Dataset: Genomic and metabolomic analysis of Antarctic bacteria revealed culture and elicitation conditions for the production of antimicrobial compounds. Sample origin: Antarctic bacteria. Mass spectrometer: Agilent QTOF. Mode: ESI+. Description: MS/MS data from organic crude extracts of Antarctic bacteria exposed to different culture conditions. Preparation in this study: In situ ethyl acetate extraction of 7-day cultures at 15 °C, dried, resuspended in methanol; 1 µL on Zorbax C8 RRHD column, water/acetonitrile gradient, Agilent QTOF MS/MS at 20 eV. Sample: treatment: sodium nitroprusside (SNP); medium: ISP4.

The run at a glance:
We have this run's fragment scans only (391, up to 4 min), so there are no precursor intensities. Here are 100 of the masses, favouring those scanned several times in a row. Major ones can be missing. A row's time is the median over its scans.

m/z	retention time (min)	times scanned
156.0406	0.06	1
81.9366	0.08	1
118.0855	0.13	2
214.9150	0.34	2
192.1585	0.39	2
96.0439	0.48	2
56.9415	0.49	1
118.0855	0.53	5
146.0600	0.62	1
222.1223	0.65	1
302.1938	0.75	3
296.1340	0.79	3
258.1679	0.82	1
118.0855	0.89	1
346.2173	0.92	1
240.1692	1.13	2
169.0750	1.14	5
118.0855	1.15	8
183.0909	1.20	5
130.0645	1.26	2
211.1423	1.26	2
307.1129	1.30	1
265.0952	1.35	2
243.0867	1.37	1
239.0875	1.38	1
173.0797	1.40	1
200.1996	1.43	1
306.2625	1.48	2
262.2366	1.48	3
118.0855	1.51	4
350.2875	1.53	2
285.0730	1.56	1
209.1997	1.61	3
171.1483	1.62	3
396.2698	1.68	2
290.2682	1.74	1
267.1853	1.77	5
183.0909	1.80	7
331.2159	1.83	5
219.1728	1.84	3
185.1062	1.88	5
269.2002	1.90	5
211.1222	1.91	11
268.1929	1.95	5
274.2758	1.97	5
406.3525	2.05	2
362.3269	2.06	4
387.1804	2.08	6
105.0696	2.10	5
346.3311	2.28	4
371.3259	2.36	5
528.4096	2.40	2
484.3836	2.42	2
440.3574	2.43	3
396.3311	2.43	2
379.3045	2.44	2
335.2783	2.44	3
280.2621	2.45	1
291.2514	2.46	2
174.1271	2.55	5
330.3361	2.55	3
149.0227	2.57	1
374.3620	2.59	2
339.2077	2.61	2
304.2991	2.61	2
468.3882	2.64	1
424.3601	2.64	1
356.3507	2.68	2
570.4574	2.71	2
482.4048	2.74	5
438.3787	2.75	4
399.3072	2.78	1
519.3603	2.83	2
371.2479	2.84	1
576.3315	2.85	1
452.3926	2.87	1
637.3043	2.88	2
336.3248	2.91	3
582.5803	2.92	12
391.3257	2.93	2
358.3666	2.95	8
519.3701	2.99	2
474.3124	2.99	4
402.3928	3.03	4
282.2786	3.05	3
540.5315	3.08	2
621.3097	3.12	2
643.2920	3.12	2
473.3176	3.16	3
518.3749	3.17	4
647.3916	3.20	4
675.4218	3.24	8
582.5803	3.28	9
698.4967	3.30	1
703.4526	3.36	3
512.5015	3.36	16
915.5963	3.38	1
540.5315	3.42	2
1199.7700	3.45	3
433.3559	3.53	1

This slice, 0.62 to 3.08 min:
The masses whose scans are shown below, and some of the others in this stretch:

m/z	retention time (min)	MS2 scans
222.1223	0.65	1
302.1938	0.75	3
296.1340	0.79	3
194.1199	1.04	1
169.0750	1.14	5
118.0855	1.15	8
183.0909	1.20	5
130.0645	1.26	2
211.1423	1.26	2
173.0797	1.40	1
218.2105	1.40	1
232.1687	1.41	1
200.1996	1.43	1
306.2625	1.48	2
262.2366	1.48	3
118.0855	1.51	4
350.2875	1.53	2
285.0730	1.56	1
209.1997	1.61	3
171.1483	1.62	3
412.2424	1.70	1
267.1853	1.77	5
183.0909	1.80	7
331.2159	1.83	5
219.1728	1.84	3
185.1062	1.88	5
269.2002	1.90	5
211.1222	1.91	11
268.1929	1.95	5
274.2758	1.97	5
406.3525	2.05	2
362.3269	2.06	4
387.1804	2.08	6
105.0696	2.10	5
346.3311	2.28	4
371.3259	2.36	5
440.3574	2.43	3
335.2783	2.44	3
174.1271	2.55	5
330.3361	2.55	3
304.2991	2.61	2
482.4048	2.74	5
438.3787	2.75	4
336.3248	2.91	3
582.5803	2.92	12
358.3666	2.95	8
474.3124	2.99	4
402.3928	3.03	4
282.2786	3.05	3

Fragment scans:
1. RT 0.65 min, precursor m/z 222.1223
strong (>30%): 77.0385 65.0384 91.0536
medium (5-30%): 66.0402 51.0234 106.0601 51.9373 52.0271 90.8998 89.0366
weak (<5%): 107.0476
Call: Tentative composition C11H16N3O2+. Another ion of the same compound would help confirm this. (p = 0.59).
Peaks: m/z 91.0536 C7H7+; m/z 89.0366 C7H5+; m/z 77.0385 C6H5+; m/z 65.0384 C5H5+; m/z 51.0234 C4H3+

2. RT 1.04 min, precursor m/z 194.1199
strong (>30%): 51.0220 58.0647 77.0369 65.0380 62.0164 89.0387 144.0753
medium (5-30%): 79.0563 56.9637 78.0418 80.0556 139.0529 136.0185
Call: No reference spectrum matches. Ranked ion formulas (unconfirmed): C8H20NO2S+ 0.44. By mass alone: 58.0647 C3H8N+.

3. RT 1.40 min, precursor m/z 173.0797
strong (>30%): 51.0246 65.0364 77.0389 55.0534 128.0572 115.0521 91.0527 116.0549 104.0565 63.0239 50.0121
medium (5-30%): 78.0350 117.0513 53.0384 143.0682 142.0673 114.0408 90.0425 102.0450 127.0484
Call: Tentative composition C8H13O4+. This scan alone may not settle the call. Some main peaks are unassigned, so the spectrum may be mixed.

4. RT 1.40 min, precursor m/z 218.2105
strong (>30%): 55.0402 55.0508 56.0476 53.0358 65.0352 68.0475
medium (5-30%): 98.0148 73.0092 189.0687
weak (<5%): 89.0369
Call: Tentative composition C12H28NO2+. This scan alone may not settle the call. Some main peaks are unassigned, so the spectrum may be mixed.

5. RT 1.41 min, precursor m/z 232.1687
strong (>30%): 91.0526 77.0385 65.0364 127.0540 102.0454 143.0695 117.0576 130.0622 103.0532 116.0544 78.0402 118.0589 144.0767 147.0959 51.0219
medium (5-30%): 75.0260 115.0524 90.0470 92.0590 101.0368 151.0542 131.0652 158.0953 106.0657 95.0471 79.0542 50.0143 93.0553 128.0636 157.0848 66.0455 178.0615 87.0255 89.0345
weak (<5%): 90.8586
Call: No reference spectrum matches. Formula: undetermined. By mass alone: 79.0542 C6H7+, 77.0385 C6H5+.

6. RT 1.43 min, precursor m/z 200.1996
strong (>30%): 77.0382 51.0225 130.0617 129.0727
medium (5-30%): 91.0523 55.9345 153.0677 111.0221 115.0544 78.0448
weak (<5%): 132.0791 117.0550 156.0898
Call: Tentative composition C12H26NO+. This scan alone may not settle the call.

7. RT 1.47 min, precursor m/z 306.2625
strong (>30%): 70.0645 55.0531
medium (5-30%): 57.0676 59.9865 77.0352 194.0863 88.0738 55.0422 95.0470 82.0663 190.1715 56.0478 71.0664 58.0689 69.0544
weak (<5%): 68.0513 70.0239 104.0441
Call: Ion C16H36NO4+, likely [M+H]+ of C16H35NO4; structure open. (p = 0.83).
Peaks: m/z 88.0738 C4H10NO+; m/z 82.0663 C5H8N+; m/z 70.0645 C4H8N+; m/z 56.0478 C3H6N+; m/z 55.0531 C4H7+
Ranked candidates for C16H35NO4 [M+H]+: 0.29 2-[2-[2-(2-hydroxyethoxy)ethyl-octylamino]ethoxy]ethanol, CCCCCCCCN(CCOCCO)CCOCCO; 0.71 other

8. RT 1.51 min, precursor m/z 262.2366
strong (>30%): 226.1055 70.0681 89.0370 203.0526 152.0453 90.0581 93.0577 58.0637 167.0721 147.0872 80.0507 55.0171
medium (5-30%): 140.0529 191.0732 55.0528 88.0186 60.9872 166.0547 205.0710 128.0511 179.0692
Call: The ion is C14H32NO3+. This scan alone may not settle the call. Some main peaks are unassigned, so the spectrum may be mixed.

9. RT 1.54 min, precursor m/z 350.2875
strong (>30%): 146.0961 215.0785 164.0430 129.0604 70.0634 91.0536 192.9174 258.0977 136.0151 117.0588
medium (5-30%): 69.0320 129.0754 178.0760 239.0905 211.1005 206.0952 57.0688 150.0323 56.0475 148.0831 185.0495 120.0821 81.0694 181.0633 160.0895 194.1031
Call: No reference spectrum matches. Formula: undetermined. By mass alone: 146.0961 C10H12N+, 70.0634 C4H8N+, 57.0688 C4H9+. Possible markers: 70.0634 (proline immonium).

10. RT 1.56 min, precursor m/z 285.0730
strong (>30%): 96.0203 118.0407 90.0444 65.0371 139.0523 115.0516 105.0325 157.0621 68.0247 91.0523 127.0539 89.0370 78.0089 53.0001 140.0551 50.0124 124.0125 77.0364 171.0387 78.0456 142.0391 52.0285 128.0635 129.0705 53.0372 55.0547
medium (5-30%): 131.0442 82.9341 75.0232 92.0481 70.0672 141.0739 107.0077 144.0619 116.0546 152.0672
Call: Ion C16H13O5+, likely [M+H]+ of C16H12O5; structure open.

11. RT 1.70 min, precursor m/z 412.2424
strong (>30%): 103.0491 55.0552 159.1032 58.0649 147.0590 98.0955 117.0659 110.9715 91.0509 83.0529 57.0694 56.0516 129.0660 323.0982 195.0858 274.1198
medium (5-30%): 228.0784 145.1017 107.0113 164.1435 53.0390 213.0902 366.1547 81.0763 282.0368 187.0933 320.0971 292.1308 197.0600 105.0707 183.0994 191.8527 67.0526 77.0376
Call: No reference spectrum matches. Formula: undetermined. By mass alone: 164.1435 C11H18N+, 98.0955 C6H12N+, 58.0649 C3H8N+, 57.0694 C4H9+, 55.0552 C4H7+, 53.0390 C4H5+.

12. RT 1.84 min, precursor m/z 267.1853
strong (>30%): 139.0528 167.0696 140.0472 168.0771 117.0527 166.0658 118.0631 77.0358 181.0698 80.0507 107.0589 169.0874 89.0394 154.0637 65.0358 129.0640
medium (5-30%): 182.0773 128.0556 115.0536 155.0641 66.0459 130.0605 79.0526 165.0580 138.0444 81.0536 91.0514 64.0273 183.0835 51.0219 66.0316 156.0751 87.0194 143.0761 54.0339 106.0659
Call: Reads as calcium adduct ion (CaC14H29NO+). (p = 0.55)

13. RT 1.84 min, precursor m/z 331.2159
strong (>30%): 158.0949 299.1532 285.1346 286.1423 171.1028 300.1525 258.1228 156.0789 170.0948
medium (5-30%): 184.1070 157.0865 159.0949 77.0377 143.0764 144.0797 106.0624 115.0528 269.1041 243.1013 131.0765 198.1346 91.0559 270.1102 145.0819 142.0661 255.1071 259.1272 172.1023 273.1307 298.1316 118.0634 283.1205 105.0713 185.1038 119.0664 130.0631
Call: Tentative composition C23H27N2+. This scan alone may not settle the call. Some main peaks are unassigned, so the spectrum may be mixed.

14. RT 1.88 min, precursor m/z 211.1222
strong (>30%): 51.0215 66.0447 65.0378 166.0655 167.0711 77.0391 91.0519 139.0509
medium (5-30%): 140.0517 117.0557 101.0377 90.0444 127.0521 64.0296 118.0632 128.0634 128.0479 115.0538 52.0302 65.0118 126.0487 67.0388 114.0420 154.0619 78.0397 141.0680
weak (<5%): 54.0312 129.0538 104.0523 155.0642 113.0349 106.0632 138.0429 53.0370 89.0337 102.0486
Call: Ion C14H15N2+, likely [M+H]+ of C14H14N2; structure open. (p = 0.88).
Peaks: m/z 166.0655 C12H8N+ (loss of C2H7N); m/z 141.0680 C11H9+ (loss of C3H6N2); m/z 128.0479 C9H6N+ (loss of C5H9N); m/z 118.0632 C8H8N+ (loss of C6H7N); m/z 115.0538 C9H7+ (loss of C5H8N2); m/z 101.0377 C8H5+; m/z 77.0391 C6H5+; m/z 65.0378 C5H5+; m/z 65.0118 C3HN2+; m/z 51.0215 C4H3+
Ranked candidates for C14H14N2 [M+H]+: 0.07 N,N-diphenylaziridin-1-amine, c1ccc(N(c2ccccc2)N2CC2)cc1; 0.05 2-ethenyl-1,1-diphenylhydrazine, C=CNN(c1ccccc1)c1ccccc1; 0.88 other

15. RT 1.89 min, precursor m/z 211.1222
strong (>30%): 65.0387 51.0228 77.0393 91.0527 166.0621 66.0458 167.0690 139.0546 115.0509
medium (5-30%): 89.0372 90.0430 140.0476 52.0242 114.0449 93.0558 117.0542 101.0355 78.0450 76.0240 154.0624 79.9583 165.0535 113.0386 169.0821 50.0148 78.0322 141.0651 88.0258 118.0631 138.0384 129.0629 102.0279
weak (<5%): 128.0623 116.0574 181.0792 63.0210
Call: Ion C14H15N2+, likely [M+H]+ of C14H14N2; structure open. (p = 0.88).
Peaks: m/z 140.0476 C10H6N+ (loss of C4H9N); m/z 139.0546 C11H7+ (loss of C3H8N2); m/z 118.0631 C8H8N+ (loss of C6H7N); m/z 113.0386 C9H5+ (loss of C5H10N2); m/z 91.0527 C7H7+; m/z 89.0372 C7H5+; m/z 78.0322 C5H4N+; m/z 77.0393 C6H5+; m/z 65.0387 C5H5+; m/z 51.0228 C4H3+
Ranked candidates for C14H14N2 [M+H]+: 0.07 N,N-diphenylaziridin-1-amine, c1ccc(N(c2ccccc2)N2CC2)cc1; 0.05 2-ethenyl-1,1-diphenylhydrazine, C=CNN(c1ccccc1)c1ccccc1; 0.88 other

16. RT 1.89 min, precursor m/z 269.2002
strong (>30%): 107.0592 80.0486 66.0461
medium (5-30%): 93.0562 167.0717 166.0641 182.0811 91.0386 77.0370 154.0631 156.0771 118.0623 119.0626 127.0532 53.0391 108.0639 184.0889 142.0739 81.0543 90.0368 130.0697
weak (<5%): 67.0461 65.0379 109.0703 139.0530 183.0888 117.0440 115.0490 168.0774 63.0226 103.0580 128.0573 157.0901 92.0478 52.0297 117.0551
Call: [M+H]+ of C18H24N2, probably 6PPD, CC(C)CC(C)Nc1ccc(Nc2ccccc2)cc1. (p = 0.87). Class: Organonitrogen compounds.
Peaks: m/z 154.0631 C11H8N+; m/z 139.0530 C11H7+; m/z 127.0532 C10H7+; m/z 107.0592 C6H7N2+; m/z 80.0486 C5H6N+; m/z 77.0370 C6H5+ phenyl; m/z 65.0379 C5H5+; m/z 53.0391 C4H5+
Ranked candidates for C18H24N2 [M+H]+: 0.87 6PPD, CC(C)CC(C)Nc1ccc(Nc2ccccc2)cc1; 0.04 4-N-hexan-2-yl-1-N-phenylbenzene-1,4-diamine, CCCCC(C)Nc1ccc(Nc2ccccc2)cc1; 0.09 other

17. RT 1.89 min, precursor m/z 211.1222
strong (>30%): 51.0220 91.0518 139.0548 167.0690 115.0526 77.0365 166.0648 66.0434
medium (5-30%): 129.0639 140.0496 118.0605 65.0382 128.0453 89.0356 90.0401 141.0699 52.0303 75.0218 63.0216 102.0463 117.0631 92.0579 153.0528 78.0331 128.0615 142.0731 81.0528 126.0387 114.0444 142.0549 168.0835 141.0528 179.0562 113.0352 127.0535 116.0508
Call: Ion C14H15N2+, likely [M+H]+ of C14H14N2; structure open. (p = 0.86).
Peaks: m/z 166.0648 C12H8N+ (loss of C2H7N); m/z 141.0699 C11H9+ (loss of C3H6N2); m/z 140.0496 C10H6N+ (loss of C4H9N); m/z 139.0548 C11H7+ (loss of C3H8N2); m/z 127.0535 C10H7+ (loss of C4H8N2); m/z 115.0526 C9H7+ (loss of C5H8N2); m/z 78.0331 C5H4N+; m/z 65.0382 C5H5+; m/z 63.0216 C5H3+; m/z 51.0220 C4H3+
Ranked candidates for C14H14N2 [M+H]+: 0.07 N,N-diphenylaziridin-1-amine, c1ccc(N(c2ccccc2)N2CC2)cc1; 0.05 2-ethenyl-1,1-diphenylhydrazine, C=CNN(c1ccccc1)c1ccccc1; 0.88 other

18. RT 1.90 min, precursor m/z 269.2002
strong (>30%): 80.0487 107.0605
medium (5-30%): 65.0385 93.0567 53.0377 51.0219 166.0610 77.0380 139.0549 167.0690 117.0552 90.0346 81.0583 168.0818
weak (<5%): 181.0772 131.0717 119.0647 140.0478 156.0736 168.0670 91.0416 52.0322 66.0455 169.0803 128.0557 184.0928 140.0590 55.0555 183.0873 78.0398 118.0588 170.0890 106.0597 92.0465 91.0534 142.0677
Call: [M+H]+ of C18H24N2, probably 6PPD, CC(C)CC(C)Nc1ccc(Nc2ccccc2)cc1. (p = 0.87). Class: Organonitrogen compounds.
Peaks: m/z 168.0818 C12H10N+; m/z 140.0478 C10H6N+; m/z 139.0549 C11H7+; m/z 107.0605 C6H7N2+; m/z 90.0346 C6H4N+; m/z 80.0487 C5H6N+; m/z 77.0380 C6H5+ phenyl; m/z 65.0385 C5H5+; m/z 53.0377 C4H5+; m/z 51.0219 C4H3+
Ranked candidates for C18H24N2 [M+H]+: 0.87 6PPD, CC(C)CC(C)Nc1ccc(Nc2ccccc2)cc1; 0.04 4-N-hexan-2-yl-1-N-phenylbenzene-1,4-diamine, CCCCC(C)Nc1ccc(Nc2ccccc2)cc1; 0.09 other

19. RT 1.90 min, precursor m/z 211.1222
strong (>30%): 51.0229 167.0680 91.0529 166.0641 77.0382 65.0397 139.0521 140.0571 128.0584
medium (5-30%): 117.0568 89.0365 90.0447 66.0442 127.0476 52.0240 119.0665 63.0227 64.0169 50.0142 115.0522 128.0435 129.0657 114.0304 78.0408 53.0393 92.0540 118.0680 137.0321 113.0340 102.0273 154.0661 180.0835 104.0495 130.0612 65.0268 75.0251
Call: Ion C14H15N2+, likely [M+H]+ of C14H14N2; structure open. (p = 0.87).
Peaks: m/z 166.0641 C12H8N+ (loss of C2H7N); m/z 154.0661 C11H8N+ (loss of C3H7N); m/z 139.0521 C11H7+ (loss of C3H8N2); m/z 115.0522 C9H7+ (loss of C5H8N2); m/z 104.0495 C7H6N+; m/z 91.0529 C7H7+; m/z 77.0382 C6H5+; m/z 65.0397 C5H5+; m/z 64.0169 C4H2N+; m/z 63.0227 C5H3+; m/z 53.0393 C4H5+; m/z 51.0229 C4H3+
Ranked candidates for C14H14N2 [M+H]+: 0.07 N,N-diphenylaziridin-1-amine, c1ccc(N(c2ccccc2)N2CC2)cc1; 0.05 2-ethenyl-1,1-diphenylhydrazine, C=CNN(c1ccccc1)c1ccccc1; 0.88 other

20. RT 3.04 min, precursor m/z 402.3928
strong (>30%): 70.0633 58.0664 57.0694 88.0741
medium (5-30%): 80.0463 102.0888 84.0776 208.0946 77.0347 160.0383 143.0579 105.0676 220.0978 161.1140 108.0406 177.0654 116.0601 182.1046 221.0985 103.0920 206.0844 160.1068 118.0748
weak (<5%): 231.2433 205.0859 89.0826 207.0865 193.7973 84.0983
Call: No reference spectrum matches. Ranked ion formulas (unconfirmed): C24H52NO3+ 0.49. By mass alone: 88.0741 C4H10NO+, 70.0633 C4H8N+, 58.0664 C3H8N+, 57.0694 C4H9+. Possible markers: 70.0633 (proline immonium).

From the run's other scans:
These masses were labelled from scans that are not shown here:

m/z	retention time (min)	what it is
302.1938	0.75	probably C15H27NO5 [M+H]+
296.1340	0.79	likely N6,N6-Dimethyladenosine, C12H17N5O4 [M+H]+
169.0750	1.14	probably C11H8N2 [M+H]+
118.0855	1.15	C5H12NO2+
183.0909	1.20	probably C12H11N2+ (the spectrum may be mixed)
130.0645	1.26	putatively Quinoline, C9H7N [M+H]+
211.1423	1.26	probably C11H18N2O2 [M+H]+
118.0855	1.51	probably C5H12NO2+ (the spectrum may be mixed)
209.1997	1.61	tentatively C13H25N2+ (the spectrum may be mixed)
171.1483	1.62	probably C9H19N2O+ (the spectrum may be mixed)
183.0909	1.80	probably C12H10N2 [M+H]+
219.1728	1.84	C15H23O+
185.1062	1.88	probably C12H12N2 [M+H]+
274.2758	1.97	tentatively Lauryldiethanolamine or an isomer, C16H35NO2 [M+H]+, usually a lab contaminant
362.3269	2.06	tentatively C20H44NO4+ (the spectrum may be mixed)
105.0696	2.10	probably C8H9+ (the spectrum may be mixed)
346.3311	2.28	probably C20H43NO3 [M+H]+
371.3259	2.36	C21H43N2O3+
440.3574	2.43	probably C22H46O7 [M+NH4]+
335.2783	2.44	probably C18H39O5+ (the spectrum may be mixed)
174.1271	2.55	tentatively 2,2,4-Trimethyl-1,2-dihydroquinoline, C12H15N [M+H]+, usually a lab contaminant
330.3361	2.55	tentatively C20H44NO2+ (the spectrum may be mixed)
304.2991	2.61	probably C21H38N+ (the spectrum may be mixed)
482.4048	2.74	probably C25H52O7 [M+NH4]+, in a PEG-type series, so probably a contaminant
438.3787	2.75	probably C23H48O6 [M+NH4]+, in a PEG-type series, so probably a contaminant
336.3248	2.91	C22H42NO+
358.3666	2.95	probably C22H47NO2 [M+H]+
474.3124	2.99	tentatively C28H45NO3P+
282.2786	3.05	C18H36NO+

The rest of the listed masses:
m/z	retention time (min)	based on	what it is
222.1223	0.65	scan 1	tentatively C11H16N3O2+
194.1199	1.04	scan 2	unlabelled
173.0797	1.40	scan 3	tentatively C8H13O4+ (the spectrum may be mixed)
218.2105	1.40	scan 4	tentatively C12H28NO2+ (the spectrum may be mixed)
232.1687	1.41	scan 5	unlabelled
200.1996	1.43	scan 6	tentatively C12H26NO+
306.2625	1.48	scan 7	probably C16H35NO4 [M+H]+
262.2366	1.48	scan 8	probably C14H32NO3+ (the spectrum may be mixed)
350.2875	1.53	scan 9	unlabelled
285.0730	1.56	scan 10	probably C16H12O5 [M+H]+
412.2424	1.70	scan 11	unlabelled
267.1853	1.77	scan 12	probably a calcium adduct ion
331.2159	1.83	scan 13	tentatively C23H27N2+ (the spectrum may be mixed)
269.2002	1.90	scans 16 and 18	likely 6PPD, C18H24N2 [M+H]+, usually a lab contaminant
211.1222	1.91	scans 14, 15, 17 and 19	probably C14H14N2 [M+H]+
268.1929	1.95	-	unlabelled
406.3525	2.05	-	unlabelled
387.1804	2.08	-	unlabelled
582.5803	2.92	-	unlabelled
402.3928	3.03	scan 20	unlabelled